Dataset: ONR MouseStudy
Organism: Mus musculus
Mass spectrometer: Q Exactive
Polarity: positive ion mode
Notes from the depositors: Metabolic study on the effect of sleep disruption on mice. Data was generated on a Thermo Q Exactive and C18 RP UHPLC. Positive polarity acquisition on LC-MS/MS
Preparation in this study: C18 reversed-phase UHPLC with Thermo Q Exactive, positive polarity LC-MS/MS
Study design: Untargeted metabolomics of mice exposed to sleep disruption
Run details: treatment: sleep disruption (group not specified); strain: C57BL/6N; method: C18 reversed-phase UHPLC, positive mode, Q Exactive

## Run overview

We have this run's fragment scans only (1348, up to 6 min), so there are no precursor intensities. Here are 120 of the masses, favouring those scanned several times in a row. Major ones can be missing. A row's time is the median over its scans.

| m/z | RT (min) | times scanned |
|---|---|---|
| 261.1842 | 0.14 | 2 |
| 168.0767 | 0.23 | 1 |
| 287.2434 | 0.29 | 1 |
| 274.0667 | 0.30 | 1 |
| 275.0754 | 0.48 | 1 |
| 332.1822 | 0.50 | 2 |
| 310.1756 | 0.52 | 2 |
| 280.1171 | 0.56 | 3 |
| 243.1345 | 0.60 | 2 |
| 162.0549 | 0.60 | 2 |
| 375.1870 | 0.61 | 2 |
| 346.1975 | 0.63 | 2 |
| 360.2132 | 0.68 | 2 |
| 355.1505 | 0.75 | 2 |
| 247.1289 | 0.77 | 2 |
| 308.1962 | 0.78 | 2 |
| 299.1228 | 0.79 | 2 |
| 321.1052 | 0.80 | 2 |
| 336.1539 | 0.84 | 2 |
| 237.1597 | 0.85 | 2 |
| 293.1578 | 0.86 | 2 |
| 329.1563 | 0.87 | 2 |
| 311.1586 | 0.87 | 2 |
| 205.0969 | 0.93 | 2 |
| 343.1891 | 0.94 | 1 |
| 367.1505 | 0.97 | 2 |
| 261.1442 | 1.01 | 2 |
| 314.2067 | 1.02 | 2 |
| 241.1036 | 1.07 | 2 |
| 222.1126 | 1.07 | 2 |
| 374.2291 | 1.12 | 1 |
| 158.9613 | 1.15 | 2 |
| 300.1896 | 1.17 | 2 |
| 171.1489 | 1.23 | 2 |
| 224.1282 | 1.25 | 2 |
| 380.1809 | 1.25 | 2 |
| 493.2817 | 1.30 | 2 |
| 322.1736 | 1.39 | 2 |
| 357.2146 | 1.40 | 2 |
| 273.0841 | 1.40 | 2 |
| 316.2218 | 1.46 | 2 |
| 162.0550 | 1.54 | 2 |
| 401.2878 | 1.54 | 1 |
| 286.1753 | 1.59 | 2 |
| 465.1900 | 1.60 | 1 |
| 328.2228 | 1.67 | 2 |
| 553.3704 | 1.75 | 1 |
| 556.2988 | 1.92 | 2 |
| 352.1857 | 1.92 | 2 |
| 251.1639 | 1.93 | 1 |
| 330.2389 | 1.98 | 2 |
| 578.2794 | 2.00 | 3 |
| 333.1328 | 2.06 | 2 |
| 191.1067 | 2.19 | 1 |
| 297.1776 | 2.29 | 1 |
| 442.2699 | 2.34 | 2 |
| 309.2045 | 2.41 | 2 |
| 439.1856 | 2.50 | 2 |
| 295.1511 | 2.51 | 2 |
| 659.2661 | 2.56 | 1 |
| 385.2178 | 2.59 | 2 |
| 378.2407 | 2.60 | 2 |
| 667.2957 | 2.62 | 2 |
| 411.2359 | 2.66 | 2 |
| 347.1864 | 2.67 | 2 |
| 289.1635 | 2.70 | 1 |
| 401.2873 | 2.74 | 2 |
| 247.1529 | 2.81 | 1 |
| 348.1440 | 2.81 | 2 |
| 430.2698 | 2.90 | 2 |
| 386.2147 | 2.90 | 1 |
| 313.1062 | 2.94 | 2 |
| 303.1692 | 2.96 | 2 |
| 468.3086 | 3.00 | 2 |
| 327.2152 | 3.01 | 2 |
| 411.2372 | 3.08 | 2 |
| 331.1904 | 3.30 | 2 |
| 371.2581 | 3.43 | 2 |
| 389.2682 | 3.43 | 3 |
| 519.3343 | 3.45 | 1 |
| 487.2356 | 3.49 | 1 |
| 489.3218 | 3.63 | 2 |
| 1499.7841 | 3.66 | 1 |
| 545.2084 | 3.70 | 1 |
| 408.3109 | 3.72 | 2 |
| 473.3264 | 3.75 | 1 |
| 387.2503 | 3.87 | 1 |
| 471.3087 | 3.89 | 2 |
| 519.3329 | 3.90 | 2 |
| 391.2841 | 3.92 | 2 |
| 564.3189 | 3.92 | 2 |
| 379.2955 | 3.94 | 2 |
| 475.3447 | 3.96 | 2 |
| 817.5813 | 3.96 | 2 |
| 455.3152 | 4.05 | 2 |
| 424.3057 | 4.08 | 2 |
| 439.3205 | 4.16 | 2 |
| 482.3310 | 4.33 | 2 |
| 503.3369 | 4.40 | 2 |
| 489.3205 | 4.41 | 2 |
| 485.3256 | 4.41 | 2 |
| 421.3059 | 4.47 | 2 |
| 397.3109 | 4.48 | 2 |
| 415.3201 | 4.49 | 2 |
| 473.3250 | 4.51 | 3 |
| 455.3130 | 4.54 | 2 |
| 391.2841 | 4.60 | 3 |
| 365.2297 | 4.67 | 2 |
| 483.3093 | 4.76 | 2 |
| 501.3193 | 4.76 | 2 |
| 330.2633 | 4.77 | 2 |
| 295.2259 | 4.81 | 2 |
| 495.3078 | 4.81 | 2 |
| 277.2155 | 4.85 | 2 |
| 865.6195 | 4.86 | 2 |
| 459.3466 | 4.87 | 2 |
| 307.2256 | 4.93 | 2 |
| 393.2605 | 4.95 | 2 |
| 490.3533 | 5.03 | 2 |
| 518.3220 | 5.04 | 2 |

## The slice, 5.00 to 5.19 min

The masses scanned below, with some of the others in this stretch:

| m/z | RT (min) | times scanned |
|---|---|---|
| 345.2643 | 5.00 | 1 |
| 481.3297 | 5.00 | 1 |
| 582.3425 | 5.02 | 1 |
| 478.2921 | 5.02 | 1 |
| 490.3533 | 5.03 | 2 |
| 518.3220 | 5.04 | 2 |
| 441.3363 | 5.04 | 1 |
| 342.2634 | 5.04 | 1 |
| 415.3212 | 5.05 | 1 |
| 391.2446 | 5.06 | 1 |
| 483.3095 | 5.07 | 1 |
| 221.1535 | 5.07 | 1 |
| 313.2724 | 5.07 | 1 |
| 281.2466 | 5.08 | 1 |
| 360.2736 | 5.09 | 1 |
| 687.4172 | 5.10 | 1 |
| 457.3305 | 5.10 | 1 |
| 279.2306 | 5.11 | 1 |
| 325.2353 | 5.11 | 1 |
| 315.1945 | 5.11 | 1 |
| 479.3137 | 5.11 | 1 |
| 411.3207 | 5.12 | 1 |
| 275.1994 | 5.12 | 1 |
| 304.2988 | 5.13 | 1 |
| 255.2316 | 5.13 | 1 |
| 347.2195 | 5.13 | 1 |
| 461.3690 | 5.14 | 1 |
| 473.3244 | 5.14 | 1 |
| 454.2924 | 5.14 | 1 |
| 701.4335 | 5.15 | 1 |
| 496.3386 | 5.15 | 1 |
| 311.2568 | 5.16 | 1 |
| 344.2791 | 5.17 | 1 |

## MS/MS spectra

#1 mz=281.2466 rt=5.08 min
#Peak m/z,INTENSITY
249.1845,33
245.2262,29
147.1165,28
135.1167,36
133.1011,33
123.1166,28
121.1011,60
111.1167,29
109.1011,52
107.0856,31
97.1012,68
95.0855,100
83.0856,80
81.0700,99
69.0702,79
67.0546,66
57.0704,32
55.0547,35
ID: Ion formula C18H33O2+; adduct and structure open. Estimated probability 1.00. Class: Fatty Acyls.
Peak formulas, by exact mass:
- m/z 245.2262 C18H29+ (2 H2O lost)
- m/z 147.1165 C11H15+
- m/z 135.1167 C10H15+
- m/z 123.1166 C9H15+
- m/z 111.1167 C8H15+
- m/z 109.1011 C8H13+
- m/z 107.0856 C8H11+
- m/z 97.1012 C7H13+
- m/z 95.0855 C7H11+
- m/z 83.0856 C6H11+
- m/z 81.0700 C6H9+
- m/z 69.0702 C5H9+
- m/z 67.0546 C5H7+
- m/z 57.0704 C4H9+
- m/z 55.0547 C4H7+

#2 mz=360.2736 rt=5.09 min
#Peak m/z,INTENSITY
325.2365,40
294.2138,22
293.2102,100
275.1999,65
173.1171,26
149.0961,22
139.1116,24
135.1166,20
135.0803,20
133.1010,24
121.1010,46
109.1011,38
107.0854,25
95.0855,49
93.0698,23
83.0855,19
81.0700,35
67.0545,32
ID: Likely formula C19H34O5 ([M+NH4]+, ion C19H38NO5+). Estimated probability 0.95.
Peak formulas, by exact mass:
- m/z 325.2365 C19H33O4+ (H2O + NH3 lost)
- m/z 293.2102 C18H29O3+
- m/z 275.1999 C18H27O2+
- m/z 173.1171 C9H17O3+
- m/z 149.0961 C10H13O+
- m/z 139.1116 C9H15O+
- m/z 135.1166 C10H15+
- m/z 135.0803 C9H11O+
- m/z 109.1011 C8H13+
- m/z 107.0854 C8H11+
- m/z 95.0855 C7H11+
- m/z 93.0698 C7H9+
- m/z 83.0855 C6H11+
- m/z 81.0700 C6H9+
- m/z 67.0545 C5H7+

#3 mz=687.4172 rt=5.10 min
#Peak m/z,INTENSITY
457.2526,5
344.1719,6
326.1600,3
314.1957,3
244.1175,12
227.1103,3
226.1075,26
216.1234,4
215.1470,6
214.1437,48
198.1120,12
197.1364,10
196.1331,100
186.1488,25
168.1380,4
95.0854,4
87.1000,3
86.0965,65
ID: Likely formula C33H55N3O11 ([M+NH4]+, ion C33H59N4O11+). Estimated probability 0.93. Class: Peptidomimetics.
Peak formulas, by exact mass:
- m/z 344.1719 C16H26NO7+
- m/z 244.1175 C11H18NO5+
- m/z 226.1075 C11H16NO4+
- m/z 214.1437 C11H20NO3+
- m/z 198.1120 C10H16NO3+
- m/z 196.1331 C11H18NO2+
- m/z 186.1488 C10H20NO2+
- m/z 86.0965 C5H12N+
Chance of each structure for C33H55N3O11 [M+NH4]+:
- CC(C)C1OC(=O)C(C(C)C)N(C)C(=O)C(C(C)C)OC(=O)C(C(C)C(=O)O)N(C)C(=O)C(C(C)C)OC(=O)C(C(C)C)N(C)C1=O (in silico) 20%
- CC(C)C1OC(=O)C(C(C)C)N(C)C(=O)C(C(C)C)OC(=O)C(C(C)C)N(C)C(=O)C(C(C)C(=O)O)OC(=O)C(C(C)C)N(C)C1=O (in silico) 3%
- none of these 77%

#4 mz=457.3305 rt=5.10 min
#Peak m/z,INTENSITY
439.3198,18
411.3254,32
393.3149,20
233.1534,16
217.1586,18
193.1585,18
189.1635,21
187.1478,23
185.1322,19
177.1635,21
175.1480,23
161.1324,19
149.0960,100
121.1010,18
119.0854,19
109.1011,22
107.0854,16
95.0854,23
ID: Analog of Betulonic acid (C=C(C)C1CCC2(C(=O)O)CCC3(C)C(CCC4C5(C)CCC(=O)C(C)(C)C5CCC43C)C12); mass difference +1.9793, +O -CH2. (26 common, 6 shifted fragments) That gives C29H44O4 ([M+H]+). The link is tentative.
Peak formulas, by exact mass:
- m/z 439.3198 C29H43O3+ (H2O lost)
- m/z 411.3254 C28H43O2+ (CH2O2 lost)
- m/z 393.3149 C28H41O+ (CH2O2 + H2O lost)
- m/z 233.1534 C15H21O2+
- m/z 217.1586 C15H21O+
- m/z 193.1585 C13H21O+
- m/z 189.1635 C14H21+
- m/z 187.1478 C14H19+
- m/z 185.1322 C14H17+
- m/z 177.1635 C13H21+
- m/z 175.1480 C13H19+
- m/z 161.1324 C12H17+
- m/z 149.0960 C10H13O+
- m/z 119.0854 C9H11+
- m/z 109.1011 C8H13+
- m/z 107.0854 C8H11+
- m/z 95.0854 C7H11+

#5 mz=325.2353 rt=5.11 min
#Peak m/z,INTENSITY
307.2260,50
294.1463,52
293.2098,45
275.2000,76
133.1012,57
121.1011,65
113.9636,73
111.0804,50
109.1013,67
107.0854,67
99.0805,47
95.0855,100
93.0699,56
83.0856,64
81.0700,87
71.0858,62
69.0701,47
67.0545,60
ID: Comes out with scan 2, and the two masses fit one molecule, C19H34O5, as [M+NH4]+ there and [M+H-H2O]+ here. That would make the ion C19H33O4+.
Peak formulas, by exact mass:
- m/z 307.2260 C19H31O3+ (H2O lost)
- m/z 293.2098 C18H29O3+ (CH4O lost)
- m/z 275.2000 C18H27O2+
- m/z 111.0804 C7H11O+
- m/z 109.1013 C8H13+
- m/z 107.0854 C8H11+
- m/z 99.0805 C6H11O+
- m/z 95.0855 C7H11+
- m/z 93.0699 C7H9+
- m/z 83.0856 C6H11+
- m/z 81.0700 C6H9+
- m/z 71.0858 C5H11+
- m/z 69.0701 C5H9+
- m/z 67.0545 C5H7+

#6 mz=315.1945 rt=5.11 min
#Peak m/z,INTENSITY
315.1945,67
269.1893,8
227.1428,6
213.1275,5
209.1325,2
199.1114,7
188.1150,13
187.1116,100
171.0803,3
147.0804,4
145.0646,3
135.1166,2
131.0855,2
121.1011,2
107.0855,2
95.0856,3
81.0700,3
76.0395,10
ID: [M+H]+ of 1,4a-dimethyl-9-oxo-7-propan-2-yl-3,4,10,10a-tetrahydro-2H-phenanthrene-1-carboxylic acid (C20H26O3); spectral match. CC(C)c1ccc2c(c1)C(=O)CC1C(C)(C(=O)O)CCCC21C Stereochemistry is not determined. Belongs to Prenol lipids.
Peak formulas, by exact mass:
- m/z 315.1945 C20H27O3+ precursor
- m/z 269.1893 C19H25O+ (CH2O2 lost)
- m/z 227.1428 C16H19O+ (C4H8O2 lost)
- m/z 213.1275 C15H17O+
- m/z 209.1325 C16H17+
- m/z 199.1114 C14H15O+
- m/z 187.1116 C13H15O+
- m/z 171.0803 C12H11O+
- m/z 147.0804 C10H11O+
- m/z 145.0646 C10H9O+
- m/z 131.0855 C10H11+
- m/z 107.0855 C8H11+

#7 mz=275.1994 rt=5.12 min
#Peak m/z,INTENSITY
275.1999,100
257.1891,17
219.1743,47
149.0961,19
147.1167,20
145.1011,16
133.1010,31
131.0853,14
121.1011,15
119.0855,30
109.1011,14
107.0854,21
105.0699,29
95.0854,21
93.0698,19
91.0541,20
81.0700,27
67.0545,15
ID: Ion formula C18H27O2+; adduct and structure open. Estimated probability 1.00. Class: Fatty Acyls.
Peak formulas, by exact mass:
- m/z 275.1999 C18H27O2+ precursor
- m/z 257.1891 C18H25O+ (H2O lost)
- m/z 219.1743 C15H23O+ (C3H4O lost)
- m/z 149.0961 C10H13O+
- m/z 147.1167 C11H15+
- m/z 145.1011 C11H13+
- m/z 131.0853 C10H11+
- m/z 119.0855 C9H11+
- m/z 109.1011 C8H13+
- m/z 107.0854 C8H11+
- m/z 105.0699 C8H9+
- m/z 95.0854 C7H11+
- m/z 93.0698 C7H9+
- m/z 91.0541 C7H7+
- m/z 81.0700 C6H9+
- m/z 67.0545 C5H7+

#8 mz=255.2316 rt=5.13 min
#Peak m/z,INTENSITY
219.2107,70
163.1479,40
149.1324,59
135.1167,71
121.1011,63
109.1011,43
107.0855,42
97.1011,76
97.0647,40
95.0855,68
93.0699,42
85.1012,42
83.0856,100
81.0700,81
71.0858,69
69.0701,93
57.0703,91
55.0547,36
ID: Ion formula C16H31O2+; adduct and structure open. Estimated probability 1.00. Class: Fatty Acyls.
Peak formulas, by exact mass:
- m/z 219.2107 C16H27+ (2 H2O lost)
- m/z 135.1167 C10H15+
- m/z 109.1011 C8H13+
- m/z 107.0855 C8H11+
- m/z 97.1011 C7H13+
- m/z 97.0647 C6H9O+
- m/z 95.0855 C7H11+
- m/z 93.0699 C7H9+
- m/z 85.1012 C6H13+
- m/z 83.0856 C6H11+
- m/z 81.0700 C6H9+
- m/z 71.0858 C5H11+
- m/z 69.0701 C5H9+
- m/z 57.0703 C4H9+
- m/z 55.0547 C4H7+

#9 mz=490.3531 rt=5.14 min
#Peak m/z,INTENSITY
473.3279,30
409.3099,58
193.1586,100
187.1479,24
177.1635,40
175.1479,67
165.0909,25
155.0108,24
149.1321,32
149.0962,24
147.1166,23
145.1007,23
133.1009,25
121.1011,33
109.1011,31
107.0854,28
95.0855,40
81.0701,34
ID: Likely formula C29H44O5 ([M+NH4]+, ion C29H48NO5+). Estimated probability 0.95.
Peak formulas, by exact mass:
- m/z 473.3279 C29H45O5+ (NH3 lost)
- m/z 409.3099 C28H41O2+
- m/z 193.1586 C13H21O+
- m/z 187.1479 C14H19+
- m/z 177.1635 C13H21+
- m/z 175.1479 C13H19+
- m/z 165.0909 C10H13O2+
- m/z 149.1321 C11H17+
- m/z 149.0962 C10H13O+
- m/z 147.1166 C11H15+
- m/z 145.1007 C11H13+
- m/z 109.1011 C8H13+
- m/z 107.0854 C8H11+
- m/z 95.0855 C7H11+
- m/z 81.0701 C6H9+

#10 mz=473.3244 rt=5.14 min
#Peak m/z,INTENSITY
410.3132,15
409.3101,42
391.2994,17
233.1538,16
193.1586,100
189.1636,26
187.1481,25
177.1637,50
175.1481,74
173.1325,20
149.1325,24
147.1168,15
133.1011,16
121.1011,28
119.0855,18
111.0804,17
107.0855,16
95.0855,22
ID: Level 3: related to the [M+H]+ ion of a known compound, C=C(C)C1CCC2(C(=O)O)CCC3(C)C(CCC4C5(C)CCC(=O)C(C)(C)C5C(O)CC43C)C12, with +O -CH2 (+1.9793 Da). 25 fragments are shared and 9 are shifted. Ion C29H45O5+, neutral C29H44O5. The scaffold is a hypothesis.
Peak formulas, by exact mass:
- m/z 409.3101 C28H41O2+ (CH2O2 + H2O lost)
- m/z 391.2994 C28H39O+
- m/z 233.1538 C15H21O2+
- m/z 193.1586 C13H21O+
- m/z 189.1636 C14H21+
- m/z 187.1481 C14H19+
- m/z 177.1637 C13H21+
- m/z 175.1481 C13H19+
- m/z 173.1325 C13H17+
- m/z 149.1325 C11H17+
- m/z 147.1168 C11H15+
- m/z 119.0855 C9H11+
- m/z 111.0804 C7H11O+
- m/z 107.0855 C8H11+
- m/z 95.0855 C7H11+

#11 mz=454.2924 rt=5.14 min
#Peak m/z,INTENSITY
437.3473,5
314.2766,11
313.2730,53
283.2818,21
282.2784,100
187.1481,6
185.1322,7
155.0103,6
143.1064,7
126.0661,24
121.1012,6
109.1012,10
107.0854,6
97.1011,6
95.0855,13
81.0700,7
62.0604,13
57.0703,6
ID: Fragments are those of a lysophosphatidylethanolamine. Mass fits LPE 16:0, C21H44NO7P, as [M+H]+.
Peak formulas, by exact mass:
- m/z 313.2730 C19H37O3+
- m/z 282.2784 C18H36NO+
- m/z 187.1481 C14H19+
- m/z 185.1322 C14H17+
- m/z 155.0103 C3H8O5P+
- m/z 143.1064 C8H15O2+
- m/z 109.1012 C8H13+
- m/z 107.0854 C8H11+
- m/z 97.1011 C7H13+
- m/z 95.0855 C7H11+
- m/z 81.0700 C6H9+
- m/z 62.0604 C2H8NO+
- m/z 57.0703 C4H9+

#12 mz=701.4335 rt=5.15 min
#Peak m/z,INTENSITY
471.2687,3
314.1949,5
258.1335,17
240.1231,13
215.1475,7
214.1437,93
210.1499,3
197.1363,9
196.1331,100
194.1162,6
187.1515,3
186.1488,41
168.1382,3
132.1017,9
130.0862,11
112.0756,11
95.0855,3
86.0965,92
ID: Likely formula C34H57N3O11 ([M+NH4]+, ion C34H61N4O11+). Estimated probability 0.95.
Peak formulas, by exact mass:
- m/z 314.1949 C16H28NO5+
- m/z 258.1335 C12H20NO5+
- m/z 240.1231 C12H18NO4+
- m/z 214.1437 C11H20NO3+
- m/z 196.1331 C11H18NO2+
- m/z 186.1488 C10H20NO2+
- m/z 132.1017 C6H14NO2+
- m/z 130.0862 C6H12NO2+
- m/z 112.0756 C6H10NO+
- m/z 86.0965 C5H12N+
Chance of each structure for C34H57N3O11 [M+NH4]+:
- CCC(C(=O)O)C1C(=O)OC(C(C)C)C(=O)N(C)C(C(C)C)C(=O)OC(C(C)C)C(=O)N(C)C(C(C)C)C(=O)OC(C(C)C)C(=O)N1C (in silico) 6%
- CC(C)C1OC(=O)C(C(C)C)N(C)C(=O)C(C(C)C)OC(=O)C(C(C)CC(=O)O)N(C)C(=O)C(C(C)C)OC(=O)C(C(C)C)N(C)C1=O (in silico) 4%
- CCC(C(=O)O)C1OC(=O)C(C(C)C)N(C)C(=O)C(C(C)C)OC(=O)C(C(C)C)N(C)C(=O)C(C(C)C)OC(=O)C(C(C)C)N(C)C1=O (in silico) 3%
- none of these 87%

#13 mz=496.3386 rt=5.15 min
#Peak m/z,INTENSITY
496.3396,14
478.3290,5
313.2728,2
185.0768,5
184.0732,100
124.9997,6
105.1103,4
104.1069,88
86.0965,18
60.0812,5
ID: Level 3: LPC 16:0 | C24H50NO7P | [M+H]+. The spectrum gives chain length, not branching or attachment site.
Peak formulas, by exact mass:
- m/z 496.3396 C24H51NO7P+ precursor
- m/z 478.3290 C24H49NO6P+ (H2O lost)
- m/z 184.0732 C5H15NO4P+
- m/z 124.9997 C2H6O4P+
- m/z 104.1069 C5H14NO+
- m/z 86.0965 C5H12N+
- m/z 60.0812 C3H10N+

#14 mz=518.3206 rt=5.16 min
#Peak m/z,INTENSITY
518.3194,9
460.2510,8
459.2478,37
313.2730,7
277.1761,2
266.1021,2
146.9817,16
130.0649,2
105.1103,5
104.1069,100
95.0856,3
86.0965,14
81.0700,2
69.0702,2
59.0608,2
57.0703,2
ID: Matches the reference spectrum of LPC 16:0: C24H50NO7P, ion [M+Na]+.
Peak formulas, by exact mass:
- m/z 518.3194 C24H50NNaO7P+ precursor
- m/z 459.2478 C21H41NaO7P+ (C3H9N lost)
- m/z 313.2730 C19H37O3+
- m/z 146.9817 C2H5NaO4P+
- m/z 104.1069 C5H14NO+
- m/z 95.0856 C7H11+
- m/z 86.0965 C5H12N+
- m/z 81.0700 C6H9+
- m/z 69.0702 C5H9+
- m/z 57.0703 C4H9+

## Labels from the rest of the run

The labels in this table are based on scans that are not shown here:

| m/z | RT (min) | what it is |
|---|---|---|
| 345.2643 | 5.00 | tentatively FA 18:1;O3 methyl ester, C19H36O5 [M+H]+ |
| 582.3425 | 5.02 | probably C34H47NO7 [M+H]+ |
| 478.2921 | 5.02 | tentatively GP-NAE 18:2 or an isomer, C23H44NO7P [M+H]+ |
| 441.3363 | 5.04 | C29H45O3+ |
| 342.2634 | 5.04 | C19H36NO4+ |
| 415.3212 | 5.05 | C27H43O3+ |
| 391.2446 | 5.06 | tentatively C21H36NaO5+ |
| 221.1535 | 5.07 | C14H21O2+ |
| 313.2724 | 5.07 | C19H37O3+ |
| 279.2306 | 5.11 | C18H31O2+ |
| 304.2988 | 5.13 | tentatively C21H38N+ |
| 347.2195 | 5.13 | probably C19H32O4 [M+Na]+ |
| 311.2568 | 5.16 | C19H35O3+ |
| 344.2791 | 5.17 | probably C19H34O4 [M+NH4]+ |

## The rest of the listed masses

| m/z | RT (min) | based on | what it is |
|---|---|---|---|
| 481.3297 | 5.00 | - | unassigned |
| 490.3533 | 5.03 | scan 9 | probably C29H44O5 [M+NH4]+ |
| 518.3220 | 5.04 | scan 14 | putatively LPC 16:0, C24H50NO7P [M+Na]+ |
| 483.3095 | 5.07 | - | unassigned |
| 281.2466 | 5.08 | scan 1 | C18H33O2+ |
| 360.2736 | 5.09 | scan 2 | probably C19H34O5 [M+NH4]+ |
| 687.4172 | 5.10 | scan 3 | probably C33H55N3O11 [M+NH4]+ |
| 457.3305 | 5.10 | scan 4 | probably C29H44O4 [M+H]+ |
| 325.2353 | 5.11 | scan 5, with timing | probably [M+H-H2O]+ of the molecule that gives 360.2736 (C19H34O5) |
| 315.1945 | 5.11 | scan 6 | putatively 1,4a-dimethyl-9-oxo-7-propan-2-yl-3,4,10,10a-tetrahydro-2H-phenanthrene-1-carboxylic acid, C20H26O3 [M+H]+ |
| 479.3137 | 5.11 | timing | probably [M+Na]+ of the molecule that gives 457.3305 (C29H44O4) |
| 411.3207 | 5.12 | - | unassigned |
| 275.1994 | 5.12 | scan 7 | C18H27O2+ |
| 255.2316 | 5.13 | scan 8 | C16H31O2+ |
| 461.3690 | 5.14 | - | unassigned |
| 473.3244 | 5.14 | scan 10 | probably C29H44O5 [M+H]+ |
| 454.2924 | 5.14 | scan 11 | LPE 16:0, C21H44NO7P [M+H]+ |
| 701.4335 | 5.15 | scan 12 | probably C34H57N3O11 [M+NH4]+ |
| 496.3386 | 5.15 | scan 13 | LPC 16:0, C24H50NO7P [M+H]+ |

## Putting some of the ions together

- At 5.09 min, 2 masses probably come from one molecule, C19H34O5: 360.2736 [M+NH4]+ and 325.2353 [M+H-H2O]+.
- At 5.10 min, 2 masses probably come from one molecule, C29H44O4: 457.3305 [M+H]+ and 479.3137 [M+Na]+.